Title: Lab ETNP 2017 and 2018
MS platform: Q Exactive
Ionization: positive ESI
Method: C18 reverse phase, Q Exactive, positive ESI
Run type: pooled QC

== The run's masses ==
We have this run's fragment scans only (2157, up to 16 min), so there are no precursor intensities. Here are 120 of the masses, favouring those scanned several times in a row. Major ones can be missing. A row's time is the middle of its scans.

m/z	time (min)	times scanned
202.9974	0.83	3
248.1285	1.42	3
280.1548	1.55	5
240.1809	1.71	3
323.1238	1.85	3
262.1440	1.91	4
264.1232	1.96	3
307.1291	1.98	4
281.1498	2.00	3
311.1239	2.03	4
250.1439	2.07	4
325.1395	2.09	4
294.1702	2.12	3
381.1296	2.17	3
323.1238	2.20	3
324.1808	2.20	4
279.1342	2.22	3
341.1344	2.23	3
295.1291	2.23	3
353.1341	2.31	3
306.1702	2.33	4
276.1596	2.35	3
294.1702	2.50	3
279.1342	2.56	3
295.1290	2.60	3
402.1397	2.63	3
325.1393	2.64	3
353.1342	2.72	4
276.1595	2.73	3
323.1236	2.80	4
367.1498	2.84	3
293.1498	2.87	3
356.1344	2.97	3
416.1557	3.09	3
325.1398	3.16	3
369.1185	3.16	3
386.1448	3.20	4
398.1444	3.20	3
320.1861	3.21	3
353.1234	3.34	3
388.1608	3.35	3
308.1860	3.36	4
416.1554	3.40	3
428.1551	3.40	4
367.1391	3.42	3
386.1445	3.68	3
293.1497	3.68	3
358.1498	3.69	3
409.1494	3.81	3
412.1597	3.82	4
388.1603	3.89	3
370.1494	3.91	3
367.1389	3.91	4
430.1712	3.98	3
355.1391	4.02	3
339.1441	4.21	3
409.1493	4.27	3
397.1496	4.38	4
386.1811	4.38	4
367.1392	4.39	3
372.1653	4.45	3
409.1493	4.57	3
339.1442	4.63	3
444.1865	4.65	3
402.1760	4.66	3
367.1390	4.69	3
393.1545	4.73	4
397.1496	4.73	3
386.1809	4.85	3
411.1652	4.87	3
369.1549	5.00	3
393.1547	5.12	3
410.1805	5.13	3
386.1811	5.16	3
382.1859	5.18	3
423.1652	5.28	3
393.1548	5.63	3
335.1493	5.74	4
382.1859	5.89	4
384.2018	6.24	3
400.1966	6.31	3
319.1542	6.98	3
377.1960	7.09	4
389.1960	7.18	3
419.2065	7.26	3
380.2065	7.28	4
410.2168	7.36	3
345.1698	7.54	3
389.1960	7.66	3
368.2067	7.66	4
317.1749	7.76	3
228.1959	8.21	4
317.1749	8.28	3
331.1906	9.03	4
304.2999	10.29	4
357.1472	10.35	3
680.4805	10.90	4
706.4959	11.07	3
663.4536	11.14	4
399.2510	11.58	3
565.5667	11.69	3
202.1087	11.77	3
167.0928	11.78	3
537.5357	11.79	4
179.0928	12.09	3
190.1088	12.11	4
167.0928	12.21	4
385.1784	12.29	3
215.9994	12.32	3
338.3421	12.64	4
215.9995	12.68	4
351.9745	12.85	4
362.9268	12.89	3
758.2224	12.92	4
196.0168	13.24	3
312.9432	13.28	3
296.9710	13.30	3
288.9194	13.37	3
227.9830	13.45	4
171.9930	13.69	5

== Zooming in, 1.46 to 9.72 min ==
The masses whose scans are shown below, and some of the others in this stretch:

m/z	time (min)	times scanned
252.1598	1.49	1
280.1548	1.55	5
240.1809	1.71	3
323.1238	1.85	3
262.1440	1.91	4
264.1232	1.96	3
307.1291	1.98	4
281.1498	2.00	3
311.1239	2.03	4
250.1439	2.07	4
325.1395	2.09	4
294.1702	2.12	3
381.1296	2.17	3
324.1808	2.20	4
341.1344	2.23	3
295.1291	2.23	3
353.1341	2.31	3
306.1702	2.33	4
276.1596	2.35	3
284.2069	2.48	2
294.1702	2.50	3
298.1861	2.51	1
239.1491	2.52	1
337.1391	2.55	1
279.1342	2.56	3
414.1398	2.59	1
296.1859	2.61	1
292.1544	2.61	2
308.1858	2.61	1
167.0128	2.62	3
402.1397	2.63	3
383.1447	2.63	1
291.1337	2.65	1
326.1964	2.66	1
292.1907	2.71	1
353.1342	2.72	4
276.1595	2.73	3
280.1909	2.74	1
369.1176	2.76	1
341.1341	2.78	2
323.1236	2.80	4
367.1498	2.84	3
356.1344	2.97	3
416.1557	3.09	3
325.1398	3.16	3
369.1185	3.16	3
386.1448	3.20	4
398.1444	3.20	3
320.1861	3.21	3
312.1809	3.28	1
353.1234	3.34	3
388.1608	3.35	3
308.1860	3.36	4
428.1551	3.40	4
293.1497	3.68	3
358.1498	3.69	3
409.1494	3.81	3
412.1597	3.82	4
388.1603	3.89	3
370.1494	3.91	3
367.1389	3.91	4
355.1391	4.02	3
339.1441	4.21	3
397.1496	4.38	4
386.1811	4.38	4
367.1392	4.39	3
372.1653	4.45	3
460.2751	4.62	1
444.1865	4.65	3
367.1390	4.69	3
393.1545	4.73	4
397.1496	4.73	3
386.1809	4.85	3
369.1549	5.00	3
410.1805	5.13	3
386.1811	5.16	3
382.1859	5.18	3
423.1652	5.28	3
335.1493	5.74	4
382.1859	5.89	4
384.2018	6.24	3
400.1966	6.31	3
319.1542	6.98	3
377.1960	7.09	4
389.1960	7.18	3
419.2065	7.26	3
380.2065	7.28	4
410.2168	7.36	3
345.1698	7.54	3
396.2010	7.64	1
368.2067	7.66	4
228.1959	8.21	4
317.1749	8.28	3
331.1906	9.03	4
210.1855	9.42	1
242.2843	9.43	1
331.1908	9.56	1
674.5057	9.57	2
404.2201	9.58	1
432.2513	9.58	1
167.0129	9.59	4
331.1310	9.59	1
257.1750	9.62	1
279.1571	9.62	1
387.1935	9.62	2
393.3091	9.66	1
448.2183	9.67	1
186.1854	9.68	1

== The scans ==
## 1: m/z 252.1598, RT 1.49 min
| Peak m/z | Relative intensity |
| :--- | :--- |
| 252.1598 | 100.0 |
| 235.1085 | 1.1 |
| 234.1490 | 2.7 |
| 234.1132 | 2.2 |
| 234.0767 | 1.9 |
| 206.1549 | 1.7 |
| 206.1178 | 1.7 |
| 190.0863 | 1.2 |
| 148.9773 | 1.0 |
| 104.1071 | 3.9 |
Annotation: Ion formula C14H22NO3+; adduct and structure open. (p = 0.95).
Assigned peaks:
- 104.1071 C5H14NO+
- 190.0863 C11H12NO2+
- 206.1178 C12H16NO2+ loss of C2H6O
- 206.1549 C13H20NO+ loss of CH2O2
- 234.1490 C14H20NO2+ loss of H2O
- 252.1598 C14H22NO3+ precursor

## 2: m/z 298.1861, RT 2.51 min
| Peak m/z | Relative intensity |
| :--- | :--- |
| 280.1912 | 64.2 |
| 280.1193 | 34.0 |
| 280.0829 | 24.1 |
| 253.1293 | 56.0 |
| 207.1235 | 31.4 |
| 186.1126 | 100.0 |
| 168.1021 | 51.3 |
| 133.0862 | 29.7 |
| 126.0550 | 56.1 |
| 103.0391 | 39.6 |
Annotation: Ion formula C12H28NO7+; adduct and structure open. A better scan would help confirm this. (p = 0.94).
Assigned peaks:
- 103.0391 C4H7O3+
- 133.0862 C6H13O3+
- 168.1021 C9H14NO2+
- 186.1126 C9H16NO3+
- 207.1235 C9H19O5+ loss of C3H9NO2
- 253.1293 C10H21O7+ loss of C2H7N

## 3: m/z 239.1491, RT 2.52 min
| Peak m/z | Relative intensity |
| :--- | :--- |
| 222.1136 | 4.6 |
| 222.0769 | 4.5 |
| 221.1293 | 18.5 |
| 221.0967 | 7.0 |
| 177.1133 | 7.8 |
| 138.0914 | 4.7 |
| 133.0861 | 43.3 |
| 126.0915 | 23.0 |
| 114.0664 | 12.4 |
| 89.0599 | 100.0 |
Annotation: Fragments with one fitting formula: 133.0861 C6H13O3+, 126.0915 C7H12NO+, 114.0664 C4H8N3O+, 89.0599 C4H9O2+. Possible markers: 133.0861 (polyethylene glycol unit), 89.0599 (polyethylene glycol unit). No confident formula. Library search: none.

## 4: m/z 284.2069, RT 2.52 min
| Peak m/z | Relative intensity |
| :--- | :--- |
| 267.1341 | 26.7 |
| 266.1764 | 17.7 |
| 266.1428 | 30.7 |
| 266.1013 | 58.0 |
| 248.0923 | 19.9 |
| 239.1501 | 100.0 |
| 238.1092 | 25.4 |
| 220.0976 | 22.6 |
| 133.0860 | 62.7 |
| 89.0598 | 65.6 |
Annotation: Ion formula C12H30NO6+; adduct and structure open. A better scan would help confirm this.

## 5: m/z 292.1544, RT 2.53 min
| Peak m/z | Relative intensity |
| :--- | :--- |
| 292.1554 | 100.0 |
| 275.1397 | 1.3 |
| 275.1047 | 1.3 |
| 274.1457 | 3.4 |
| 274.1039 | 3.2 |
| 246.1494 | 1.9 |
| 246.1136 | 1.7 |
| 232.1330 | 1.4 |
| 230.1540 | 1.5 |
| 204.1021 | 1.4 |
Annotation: C16H22NO4+; most likely C16H21NO4 as [M+H]+. No structure assigned. (p = 0.76).
Assigned peaks:
- 204.1021 C12H14NO2+ loss of C4H8O2
- 230.1540 C15H20NO+ loss of CH2O3
- 232.1330 C14H18NO2+ loss of C2H4O2
- 246.1136 C14H16NO3+ loss of C2H6O
- 246.1494 C15H20NO2+ loss of CH2O2
- 292.1554 C16H22NO4+ precursor
Candidates for C16H21NO4 [M+H]+, with the chance of each:
- 4-cyano-4-(3,4-dimethoxyphenyl)-5-methylhexanoic acid, COc1ccc(C(C#N)(CCC(=O)O)C(C)C)cc1OC (0.13)
- something else (0.87)

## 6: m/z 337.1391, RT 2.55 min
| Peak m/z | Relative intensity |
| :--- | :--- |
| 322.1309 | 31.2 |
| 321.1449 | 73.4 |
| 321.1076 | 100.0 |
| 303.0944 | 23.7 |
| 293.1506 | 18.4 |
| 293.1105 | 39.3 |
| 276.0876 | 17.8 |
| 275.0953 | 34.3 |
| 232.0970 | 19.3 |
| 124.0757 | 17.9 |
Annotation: Ion formula probably C16H21N2O6+. A better scan would help confirm this. (p = 0.79).
Assigned peaks:
- 124.0757 C7H10NO+
- 232.0970 C13H14NO3+
- 276.0876 C14H14NO5+ loss of C2H7NO
- 293.1506 C15H21N2O4+ loss of CO2
- 321.1076 C15H17N2O6+ loss of CH4

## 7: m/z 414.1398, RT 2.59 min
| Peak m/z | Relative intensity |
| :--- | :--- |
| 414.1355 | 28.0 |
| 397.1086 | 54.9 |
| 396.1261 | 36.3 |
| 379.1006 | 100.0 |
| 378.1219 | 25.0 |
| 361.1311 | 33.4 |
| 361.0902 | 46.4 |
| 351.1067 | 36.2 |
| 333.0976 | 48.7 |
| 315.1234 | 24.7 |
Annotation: C18H24NO10+; most likely C18H20O10 as [M+NH4]+. No structure assigned.

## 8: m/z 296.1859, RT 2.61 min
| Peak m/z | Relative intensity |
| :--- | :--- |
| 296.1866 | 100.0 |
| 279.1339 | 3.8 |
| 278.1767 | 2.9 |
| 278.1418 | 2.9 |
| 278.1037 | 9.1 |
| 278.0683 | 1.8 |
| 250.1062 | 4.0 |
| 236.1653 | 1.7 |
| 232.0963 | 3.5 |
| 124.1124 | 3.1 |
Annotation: Ion formula probably C16H26NO4+.

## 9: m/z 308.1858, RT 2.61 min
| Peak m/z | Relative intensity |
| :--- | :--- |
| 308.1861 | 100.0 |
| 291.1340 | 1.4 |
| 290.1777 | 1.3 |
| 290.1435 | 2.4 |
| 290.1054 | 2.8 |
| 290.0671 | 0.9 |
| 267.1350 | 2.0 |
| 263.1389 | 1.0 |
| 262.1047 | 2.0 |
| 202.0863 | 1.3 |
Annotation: C17H26NO4+; most likely C17H25NO4 as [M+H]+. No structure assigned.

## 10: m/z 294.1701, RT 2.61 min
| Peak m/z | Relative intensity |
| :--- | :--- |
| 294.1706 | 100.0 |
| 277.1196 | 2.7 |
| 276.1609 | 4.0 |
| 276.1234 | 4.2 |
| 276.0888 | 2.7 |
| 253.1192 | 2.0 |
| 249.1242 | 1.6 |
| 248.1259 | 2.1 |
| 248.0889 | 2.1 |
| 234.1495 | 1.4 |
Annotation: Ion formula probably C16H24NO4+.

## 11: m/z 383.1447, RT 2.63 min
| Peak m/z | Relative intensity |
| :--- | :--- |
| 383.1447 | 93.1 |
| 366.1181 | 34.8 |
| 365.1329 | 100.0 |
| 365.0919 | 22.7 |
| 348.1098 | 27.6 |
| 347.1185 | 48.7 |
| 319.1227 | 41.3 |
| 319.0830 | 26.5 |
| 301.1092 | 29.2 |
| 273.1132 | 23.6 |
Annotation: Ion formula probably C17H23N2O8+.

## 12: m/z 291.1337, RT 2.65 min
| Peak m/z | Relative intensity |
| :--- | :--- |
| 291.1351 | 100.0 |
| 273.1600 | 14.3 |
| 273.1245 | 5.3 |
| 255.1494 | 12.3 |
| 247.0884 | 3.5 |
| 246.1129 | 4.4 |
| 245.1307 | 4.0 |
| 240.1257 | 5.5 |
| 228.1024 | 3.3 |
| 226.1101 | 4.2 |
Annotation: Ion formula probably C15H19N2O4+.

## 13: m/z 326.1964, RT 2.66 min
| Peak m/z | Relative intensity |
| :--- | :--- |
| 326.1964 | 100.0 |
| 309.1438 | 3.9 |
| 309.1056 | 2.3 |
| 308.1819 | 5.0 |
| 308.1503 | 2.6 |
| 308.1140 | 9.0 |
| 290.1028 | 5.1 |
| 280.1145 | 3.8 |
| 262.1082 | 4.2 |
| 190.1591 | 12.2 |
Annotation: Probably not a sample metabolite as such: calcium adduct ion, CaC11H32N3O5+. (p = 0.65)

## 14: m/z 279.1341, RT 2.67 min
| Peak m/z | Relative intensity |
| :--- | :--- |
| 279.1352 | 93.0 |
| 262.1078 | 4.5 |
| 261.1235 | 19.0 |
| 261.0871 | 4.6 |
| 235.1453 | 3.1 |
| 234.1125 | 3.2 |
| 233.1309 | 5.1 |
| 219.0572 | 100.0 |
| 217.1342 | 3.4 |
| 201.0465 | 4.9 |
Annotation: Ion formula probably C14H19N2O4+. A better scan would help confirm this.

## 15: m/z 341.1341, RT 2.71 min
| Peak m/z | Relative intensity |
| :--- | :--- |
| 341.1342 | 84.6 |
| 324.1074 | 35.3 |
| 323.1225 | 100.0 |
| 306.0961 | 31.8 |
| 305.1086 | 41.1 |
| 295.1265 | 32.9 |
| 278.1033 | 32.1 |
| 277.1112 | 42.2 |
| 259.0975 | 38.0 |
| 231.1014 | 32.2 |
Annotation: Ion formula C15H21N2O7+; adduct and structure open. (p = 0.95).
Assigned peaks:
- 231.1014 C14H15O3+
- 278.1033 C14H16NO5+ loss of CH5NO2
- 324.1074 C15H18NO7+ loss of NH3
- 341.1342 C15H21N2O7+ precursor

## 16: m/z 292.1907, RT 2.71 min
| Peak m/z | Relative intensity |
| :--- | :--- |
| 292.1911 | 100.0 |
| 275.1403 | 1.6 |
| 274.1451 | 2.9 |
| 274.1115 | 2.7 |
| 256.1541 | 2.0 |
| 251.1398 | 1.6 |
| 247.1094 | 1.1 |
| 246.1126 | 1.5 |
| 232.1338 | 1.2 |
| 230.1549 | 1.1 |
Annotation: Ion formula probably C17H26NO3+. A better scan would help confirm this.

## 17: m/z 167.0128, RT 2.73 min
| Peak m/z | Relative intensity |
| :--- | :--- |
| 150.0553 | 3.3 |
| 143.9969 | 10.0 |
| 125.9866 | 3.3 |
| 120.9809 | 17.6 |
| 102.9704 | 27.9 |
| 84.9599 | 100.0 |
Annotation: Likely inorganic or metal-containing ion. (p = 0.80)

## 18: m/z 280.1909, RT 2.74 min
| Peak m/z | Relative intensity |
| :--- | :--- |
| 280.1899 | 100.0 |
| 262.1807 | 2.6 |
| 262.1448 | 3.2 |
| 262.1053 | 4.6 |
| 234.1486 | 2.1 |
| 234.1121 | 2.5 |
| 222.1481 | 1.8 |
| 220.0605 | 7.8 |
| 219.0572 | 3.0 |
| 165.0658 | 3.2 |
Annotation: Ion formula probably C16H26NO3+. A better scan would help confirm this.

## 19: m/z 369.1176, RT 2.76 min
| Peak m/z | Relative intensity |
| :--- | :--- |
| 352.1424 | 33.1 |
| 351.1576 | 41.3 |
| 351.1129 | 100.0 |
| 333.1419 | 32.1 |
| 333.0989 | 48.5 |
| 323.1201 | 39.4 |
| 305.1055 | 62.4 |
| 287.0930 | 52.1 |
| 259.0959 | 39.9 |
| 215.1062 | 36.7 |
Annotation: Ion formula probably C17H21O9+.

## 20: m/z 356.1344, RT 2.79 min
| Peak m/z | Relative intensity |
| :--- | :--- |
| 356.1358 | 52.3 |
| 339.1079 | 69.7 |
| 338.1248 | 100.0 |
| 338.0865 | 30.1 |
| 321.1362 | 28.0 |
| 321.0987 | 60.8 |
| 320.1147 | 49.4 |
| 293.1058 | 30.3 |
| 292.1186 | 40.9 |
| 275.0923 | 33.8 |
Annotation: Ion formula probably C16H22NO8+. (p = 0.53).
Assigned peaks:
- 275.0923 C15H15O5+
- 292.1186 C15H18NO5+ loss of CH2O2 + H2O
- 338.1248 C16H20NO7+ loss of H2O
- 339.1079 C16H19O8+ loss of NH3
- 356.1358 C16H22NO8+ precursor

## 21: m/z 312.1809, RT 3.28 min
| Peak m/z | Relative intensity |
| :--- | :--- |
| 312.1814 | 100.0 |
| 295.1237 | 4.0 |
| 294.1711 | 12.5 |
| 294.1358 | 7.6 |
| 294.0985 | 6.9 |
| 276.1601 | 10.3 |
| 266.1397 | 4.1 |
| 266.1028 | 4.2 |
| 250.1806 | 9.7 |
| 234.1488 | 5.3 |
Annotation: Ion formula probably C16H26NO5+. (p = 0.86).
Assigned peaks:
- 234.1488 C14H20NO2+ loss of C2H6O3
- 250.1806 C15H24NO2+ loss of CH2O3
- 266.1397 C14H20NO4+ loss of C2H6O
- 276.1601 C16H22NO3+ loss of 2 H2O
- 294.1711 C16H24NO4+ loss of H2O
- 312.1814 C16H26NO5+ precursor

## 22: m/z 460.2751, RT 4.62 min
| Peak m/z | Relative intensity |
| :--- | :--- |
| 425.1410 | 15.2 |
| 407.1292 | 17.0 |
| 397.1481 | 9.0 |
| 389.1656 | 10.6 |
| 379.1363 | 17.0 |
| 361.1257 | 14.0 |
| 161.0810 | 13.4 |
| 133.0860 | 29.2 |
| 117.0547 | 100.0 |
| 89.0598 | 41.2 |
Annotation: C19H42NO11+; most likely C19H38O11 as [M+NH4]+. No structure assigned. (p = 0.97).
Assigned peaks:
- 89.0598 C4H9O2+
- 117.0547 C5H9O3+
- 133.0860 C6H13O3+
- 161.0810 C7H13O4+
Candidates for C19H38O11 [M+NH4]+, with the chance of each:
- COC(=O)COCCOCCOCCOCCOCCOCCOCCOCCO (0.23)
- O=C(O)CCOCCOCCOCCOCCOCCOCCOCCOCCO (0.07)
- something else (0.70)

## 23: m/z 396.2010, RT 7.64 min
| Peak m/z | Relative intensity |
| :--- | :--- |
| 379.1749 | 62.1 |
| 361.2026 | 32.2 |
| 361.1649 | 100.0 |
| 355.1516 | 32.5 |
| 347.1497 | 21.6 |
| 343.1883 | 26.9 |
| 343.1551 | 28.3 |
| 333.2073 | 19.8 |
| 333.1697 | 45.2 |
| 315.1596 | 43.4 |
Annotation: C20H30NO7+; most likely C20H26O7 as [M+NH4]+. No structure assigned. A better scan would help confirm this. (p = 0.84).
Assigned peaks:
- 315.1596 C19H23O4+
- 333.1697 C19H25O5+ loss of CH5NO2
- 343.1551 C20H23O5+ loss of 2 H2O + NH3
- 347.1497 C19H23O6+
- 361.1649 C20H25O6+ loss of H2O + NH3
- 379.1749 C20H27O7+ loss of NH3

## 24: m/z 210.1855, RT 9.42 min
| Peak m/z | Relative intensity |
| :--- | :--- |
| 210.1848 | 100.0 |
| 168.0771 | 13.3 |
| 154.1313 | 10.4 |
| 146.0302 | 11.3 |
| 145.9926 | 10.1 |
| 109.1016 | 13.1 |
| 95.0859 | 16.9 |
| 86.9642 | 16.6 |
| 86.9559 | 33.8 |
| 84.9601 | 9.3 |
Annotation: Ion formula C13H24NO+; adduct and structure open. A better scan would help confirm this.

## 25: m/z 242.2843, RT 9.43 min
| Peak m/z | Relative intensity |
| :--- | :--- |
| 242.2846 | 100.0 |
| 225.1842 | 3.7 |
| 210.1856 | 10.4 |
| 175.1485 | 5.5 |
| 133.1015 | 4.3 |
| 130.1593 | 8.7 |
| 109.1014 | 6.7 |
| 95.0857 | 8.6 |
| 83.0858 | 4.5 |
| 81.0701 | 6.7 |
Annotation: Ion formula probably C16H36N+.

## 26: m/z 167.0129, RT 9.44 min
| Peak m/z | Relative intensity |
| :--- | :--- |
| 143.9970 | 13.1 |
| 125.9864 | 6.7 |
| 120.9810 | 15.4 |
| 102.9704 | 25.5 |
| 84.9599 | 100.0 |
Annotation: Likely inorganic or metal-containing ion. (p = 0.80)

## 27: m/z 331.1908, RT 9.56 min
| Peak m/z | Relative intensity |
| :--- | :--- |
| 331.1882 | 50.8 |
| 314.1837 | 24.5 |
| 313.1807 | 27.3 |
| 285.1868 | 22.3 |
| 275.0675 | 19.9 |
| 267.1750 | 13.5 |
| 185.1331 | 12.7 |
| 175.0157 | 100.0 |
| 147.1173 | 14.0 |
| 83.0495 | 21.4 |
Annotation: Losses from the precursor: H2O to 313.1807, CH2O2 + H2O to 267.1750, C6H10O4 to 185.1331. Fragments with one fitting formula: 147.1173 C11H15+, 83.0495 C5H7O+. No confident formula. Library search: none.

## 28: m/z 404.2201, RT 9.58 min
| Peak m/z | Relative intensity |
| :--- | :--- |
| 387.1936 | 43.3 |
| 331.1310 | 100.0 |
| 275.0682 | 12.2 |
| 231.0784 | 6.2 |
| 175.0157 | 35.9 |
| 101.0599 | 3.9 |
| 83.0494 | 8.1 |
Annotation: Likely metal adduct ion. (p = 0.57)

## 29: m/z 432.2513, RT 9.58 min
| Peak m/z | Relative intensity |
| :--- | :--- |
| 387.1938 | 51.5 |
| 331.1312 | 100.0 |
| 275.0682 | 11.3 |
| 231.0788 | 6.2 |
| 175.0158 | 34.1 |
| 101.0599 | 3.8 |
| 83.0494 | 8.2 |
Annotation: Ion formula probably C21H39NO6P+. This ion alone may not settle the call. (p = 0.69).
Assigned peaks:
- 83.0494 C5H7O+
- 175.0158 C6H8O4P+
- 231.0788 C10H16O4P+
- 275.0682 C11H16O6P+
- 331.1312 C15H24O6P+
- 387.1938 C19H32O6P+ loss of C2H7N

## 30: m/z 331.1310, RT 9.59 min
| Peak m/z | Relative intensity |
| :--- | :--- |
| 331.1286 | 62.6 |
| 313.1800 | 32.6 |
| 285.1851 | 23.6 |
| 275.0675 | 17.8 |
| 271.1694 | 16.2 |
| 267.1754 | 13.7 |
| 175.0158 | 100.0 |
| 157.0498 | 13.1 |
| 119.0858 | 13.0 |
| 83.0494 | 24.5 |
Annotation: Losses from the precursor: C4H8 to 275.0675. Fragments with one fitting formula: 157.0498 C7H9O4+, 119.0858 C9H11+, 83.0494 C5H7O+. No confident formula. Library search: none.

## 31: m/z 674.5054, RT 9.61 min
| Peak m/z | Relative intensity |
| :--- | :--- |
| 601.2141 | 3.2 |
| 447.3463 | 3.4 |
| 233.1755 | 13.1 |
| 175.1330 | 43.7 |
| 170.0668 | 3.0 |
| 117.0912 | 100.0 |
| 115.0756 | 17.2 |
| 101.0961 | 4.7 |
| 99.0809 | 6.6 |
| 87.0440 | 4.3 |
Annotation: Likely PPG (11), CC(O)COC(C)COC(C)COC(C)COC(C)COC(C)COC(C)COC(C)COC(C)COC(C)COC(C)CO (C33H68O12, [M+NH4]+). (p = 0.71).
Assigned peaks:
- 87.0440 C4H7O2+
- 99.0809 C6H11O+
- 101.0961 C6H13O+
- 115.0756 C6H11O2+
- 117.0912 C6H13O2+
- 175.1330 C9H19O3+
- 233.1755 C12H25O4+
Candidates for C33H68O12 [M+NH4]+, with the chance of each:
- PPG (11), CC(O)COC(C)COC(C)COC(C)COC(C)COC(C)COC(C)COC(C)COC(C)COC(C)COC(C)CO (0.71)
- something else (0.29)

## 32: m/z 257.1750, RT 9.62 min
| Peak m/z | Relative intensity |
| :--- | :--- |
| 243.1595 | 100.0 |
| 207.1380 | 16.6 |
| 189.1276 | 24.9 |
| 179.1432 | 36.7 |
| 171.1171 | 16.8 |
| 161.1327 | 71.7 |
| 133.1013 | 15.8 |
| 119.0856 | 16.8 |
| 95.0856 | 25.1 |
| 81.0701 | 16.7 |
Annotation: A weak lead: FA 13:2;O2 methyl ester, C14H24O4, [M+H]+. (p = 0.56).
Assigned peaks:
- 81.0701 C6H9+
- 95.0856 C7H11+
- 119.0856 C9H11+
- 133.1013 C10H13+
- 161.1327 C12H17+
- 171.1171 C13H15+
- 179.1432 C12H19O+ loss of C2H6O3
- 189.1276 C13H17O+
- 207.1380 C13H19O2+
- 243.1595 C13H23O4+ loss of CH2

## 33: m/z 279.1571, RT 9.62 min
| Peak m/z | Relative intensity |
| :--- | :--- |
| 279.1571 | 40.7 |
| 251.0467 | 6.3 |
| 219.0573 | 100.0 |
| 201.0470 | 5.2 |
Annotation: Comes out with scan 32, and the two masses fit one molecule, C14H24O4, as [M+H]+ there and [M+Na]+ here. So this ion is probably C14H24NaO4+.

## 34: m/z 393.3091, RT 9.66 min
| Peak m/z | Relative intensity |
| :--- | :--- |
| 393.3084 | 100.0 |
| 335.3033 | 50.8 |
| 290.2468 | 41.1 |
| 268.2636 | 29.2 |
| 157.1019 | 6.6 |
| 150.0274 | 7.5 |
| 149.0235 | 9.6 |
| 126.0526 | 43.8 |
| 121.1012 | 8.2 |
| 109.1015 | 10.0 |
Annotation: [M+Na]+ of C21H42N2O3; probably Myristamidopropyl betaine, CCCCCCCCCCCCCC(=O)NCCC[N+](C)(C)CC(=O)[O-] or a near isomer. (p = 0.70).
Assigned peaks:
- 109.1015 C8H13+
- 121.1012 C9H13+
- 126.0526 C4H9NNaO2+
- 157.1019 C12H13+
- 268.2636 C17H34NO+
- 335.3033 C19H40N2NaO+ loss of C2H2O2
- 393.3084 C21H42N2NaO3+ precursor

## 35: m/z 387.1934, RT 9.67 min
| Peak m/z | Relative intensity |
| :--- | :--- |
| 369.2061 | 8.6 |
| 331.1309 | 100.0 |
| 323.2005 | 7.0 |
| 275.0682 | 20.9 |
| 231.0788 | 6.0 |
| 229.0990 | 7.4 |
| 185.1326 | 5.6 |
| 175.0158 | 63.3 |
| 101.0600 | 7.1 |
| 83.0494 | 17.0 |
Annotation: Losses from the precursor: C4H8 to 331.1309. Fragments with one fitting formula: 101.0600 C5H9O2+, 83.0494 C5H7O+. Ranked ion formulas (unconfirmed): C19H32O6P+ 0.38. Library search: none.

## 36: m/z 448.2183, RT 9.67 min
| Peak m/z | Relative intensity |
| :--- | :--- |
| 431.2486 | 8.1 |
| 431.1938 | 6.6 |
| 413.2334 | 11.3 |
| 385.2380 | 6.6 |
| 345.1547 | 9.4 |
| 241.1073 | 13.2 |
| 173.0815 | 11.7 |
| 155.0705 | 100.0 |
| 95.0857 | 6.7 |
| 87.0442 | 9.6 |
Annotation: [M+NH4]+ of C20H30O10; best candidate, uncertain: CC1CC(=O)OC(C)CC(=O)OC(C)CC(=O)OC(C)CC(=O)OC(C)CC(=O)O1. (p = 0.63).
Assigned peaks:
- 87.0442 C4H7O2+
- 95.0857 C7H11+
- 155.0705 C8H11O3+
- 173.0815 C8H13O4+
- 241.1073 C12H17O5+
- 345.1547 C16H25O8+
Candidates for C20H30O10 [M+NH4]+, with the chance of each:
- CC1CC(=O)OC(C)CC(=O)OC(C)CC(=O)OC(C)CC(=O)OC(C)CC(=O)O1 (0.63)
- CCC1OC(=O)C(CC)OC(=O)C(CC)OC(=O)C(CC)OC(=O)C(CC)OC1=O (0.03)
- something else (0.34)

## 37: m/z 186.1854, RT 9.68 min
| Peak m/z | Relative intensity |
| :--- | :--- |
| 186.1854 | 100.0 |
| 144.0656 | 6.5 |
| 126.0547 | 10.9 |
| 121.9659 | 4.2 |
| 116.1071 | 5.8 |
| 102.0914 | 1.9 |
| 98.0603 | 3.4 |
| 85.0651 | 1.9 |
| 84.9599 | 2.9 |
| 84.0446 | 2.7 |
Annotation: Ion formula probably C11H24NO+.

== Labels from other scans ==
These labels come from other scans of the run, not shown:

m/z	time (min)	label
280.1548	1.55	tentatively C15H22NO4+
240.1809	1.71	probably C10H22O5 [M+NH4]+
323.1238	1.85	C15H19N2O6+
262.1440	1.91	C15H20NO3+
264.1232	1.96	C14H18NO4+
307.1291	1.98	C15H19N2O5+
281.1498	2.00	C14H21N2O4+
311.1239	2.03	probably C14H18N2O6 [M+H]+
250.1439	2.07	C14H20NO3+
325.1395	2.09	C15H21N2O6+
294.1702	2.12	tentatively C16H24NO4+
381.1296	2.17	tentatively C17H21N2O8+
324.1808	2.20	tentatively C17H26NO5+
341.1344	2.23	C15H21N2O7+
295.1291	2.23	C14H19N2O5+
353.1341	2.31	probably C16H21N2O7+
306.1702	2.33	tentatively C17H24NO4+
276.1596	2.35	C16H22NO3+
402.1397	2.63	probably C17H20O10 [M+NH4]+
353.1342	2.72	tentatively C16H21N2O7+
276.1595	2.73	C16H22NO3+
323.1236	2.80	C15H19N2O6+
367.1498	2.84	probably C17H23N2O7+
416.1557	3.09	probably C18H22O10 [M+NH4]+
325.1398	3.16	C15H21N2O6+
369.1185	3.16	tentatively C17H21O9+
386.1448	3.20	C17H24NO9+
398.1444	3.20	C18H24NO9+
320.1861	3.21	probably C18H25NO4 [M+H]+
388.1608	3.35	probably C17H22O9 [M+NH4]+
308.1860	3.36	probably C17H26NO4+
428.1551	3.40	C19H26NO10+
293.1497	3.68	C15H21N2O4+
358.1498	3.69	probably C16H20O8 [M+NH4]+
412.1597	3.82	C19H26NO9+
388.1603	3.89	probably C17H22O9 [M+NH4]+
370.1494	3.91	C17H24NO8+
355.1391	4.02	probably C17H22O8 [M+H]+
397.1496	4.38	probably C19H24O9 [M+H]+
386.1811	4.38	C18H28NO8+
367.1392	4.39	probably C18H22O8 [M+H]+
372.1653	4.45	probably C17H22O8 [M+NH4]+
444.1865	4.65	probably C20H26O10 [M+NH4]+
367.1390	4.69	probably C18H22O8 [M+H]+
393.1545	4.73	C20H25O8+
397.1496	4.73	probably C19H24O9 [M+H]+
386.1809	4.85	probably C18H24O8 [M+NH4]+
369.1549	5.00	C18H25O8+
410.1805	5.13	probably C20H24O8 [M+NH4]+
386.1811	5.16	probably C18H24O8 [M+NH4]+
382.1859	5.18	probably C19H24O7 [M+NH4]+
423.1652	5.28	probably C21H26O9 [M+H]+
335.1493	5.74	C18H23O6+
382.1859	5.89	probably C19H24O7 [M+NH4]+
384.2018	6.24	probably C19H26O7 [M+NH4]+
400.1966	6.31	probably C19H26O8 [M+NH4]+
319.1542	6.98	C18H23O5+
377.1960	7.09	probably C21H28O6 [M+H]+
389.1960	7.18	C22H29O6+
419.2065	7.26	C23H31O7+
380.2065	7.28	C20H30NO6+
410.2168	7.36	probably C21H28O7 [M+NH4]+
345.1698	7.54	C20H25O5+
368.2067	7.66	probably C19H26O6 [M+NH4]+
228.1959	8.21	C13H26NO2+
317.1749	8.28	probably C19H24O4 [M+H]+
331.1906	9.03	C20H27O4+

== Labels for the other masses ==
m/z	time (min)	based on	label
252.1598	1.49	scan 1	C14H22NO3+
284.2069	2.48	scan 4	probably C12H30NO6+
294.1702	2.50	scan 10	tentatively C16H24NO4+
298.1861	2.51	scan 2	probably C12H28NO7+
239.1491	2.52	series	probably a PEG-type polymer or detergent, one of a series with steps of C2H4O
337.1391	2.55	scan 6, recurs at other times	tentatively C16H21N2O6+ (perhaps background, or a peak's tail)
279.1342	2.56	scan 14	tentatively C14H19N2O4+
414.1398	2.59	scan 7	probably C18H20O10 [M+NH4]+
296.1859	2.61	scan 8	tentatively C16H26NO4+
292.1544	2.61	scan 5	probably C16H21NO4 [M+H]+
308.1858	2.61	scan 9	probably C17H25NO4 [M+H]+
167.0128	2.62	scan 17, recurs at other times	probably an inorganic or metal-containing ion (perhaps background, or a peak's tail)
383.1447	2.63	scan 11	tentatively C17H23N2O8+
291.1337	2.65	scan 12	tentatively C15H19N2O4+
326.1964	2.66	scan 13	probably a calcium adduct ion
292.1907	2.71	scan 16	tentatively C17H26NO3+
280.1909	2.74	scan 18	tentatively C16H26NO3+
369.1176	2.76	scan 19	tentatively C17H21O9+
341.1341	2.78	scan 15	C15H21N2O7+
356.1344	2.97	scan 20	tentatively C16H22NO8+
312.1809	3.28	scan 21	tentatively C16H26NO5+
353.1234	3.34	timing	probably [M+H-H2O]+ of the molecule that gives 388.1608 (C17H22O9)
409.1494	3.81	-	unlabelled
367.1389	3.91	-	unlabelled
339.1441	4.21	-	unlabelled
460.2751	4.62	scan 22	probably C19H38O11 [M+NH4]+
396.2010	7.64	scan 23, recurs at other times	probably C20H26O7 [M+NH4]+ (perhaps background, or a peak's tail)
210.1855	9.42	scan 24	probably C13H24NO+
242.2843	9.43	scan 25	tentatively C16H36N+
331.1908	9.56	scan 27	unlabelled
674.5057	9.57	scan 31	likely PPG (11), C33H68O12 [M+NH4]+, usually a lab contaminant
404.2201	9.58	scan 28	probably a metal adduct ion
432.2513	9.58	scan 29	tentatively C21H39NO6P+
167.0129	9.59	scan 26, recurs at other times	probably an inorganic or metal-containing ion (perhaps background, or a peak's tail)
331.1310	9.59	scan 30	unlabelled
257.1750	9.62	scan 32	tentatively FA 13:2;O2 methyl ester, C14H24O4 [M+H]+
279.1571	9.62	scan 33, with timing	probably [M+Na]+ of the molecule that gives 257.1750 (tentatively FA 13:2;O2 methyl ester)
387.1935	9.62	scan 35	unlabelled
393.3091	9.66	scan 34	likely Myristamidopropyl betaine or an isomer, C21H42N2O3 [M+Na]+, usually a lab contaminant
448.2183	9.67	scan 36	tentatively CC1CC(=O)OC(C)CC(=O)OC(C)CC(=O)OC(C)CC(=O)OC(C)CC(=O)O1, C20H30O10 [M+NH4]+, usually a lab contaminant
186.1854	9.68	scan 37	tentatively C11H24NO+

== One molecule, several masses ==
- At 3.35 min, 2 masses probably come from one molecule, C17H22O9: 388.1608 [M+NH4]+ and 353.1234 [M+H-H2O]+.
- At 9.62 min, 2 masses probably come from one molecule, tentatively FA 13:2;O2 methyl ester (C14H24O4): 257.1750 [M+H]+ and 279.1571 [M+Na]+.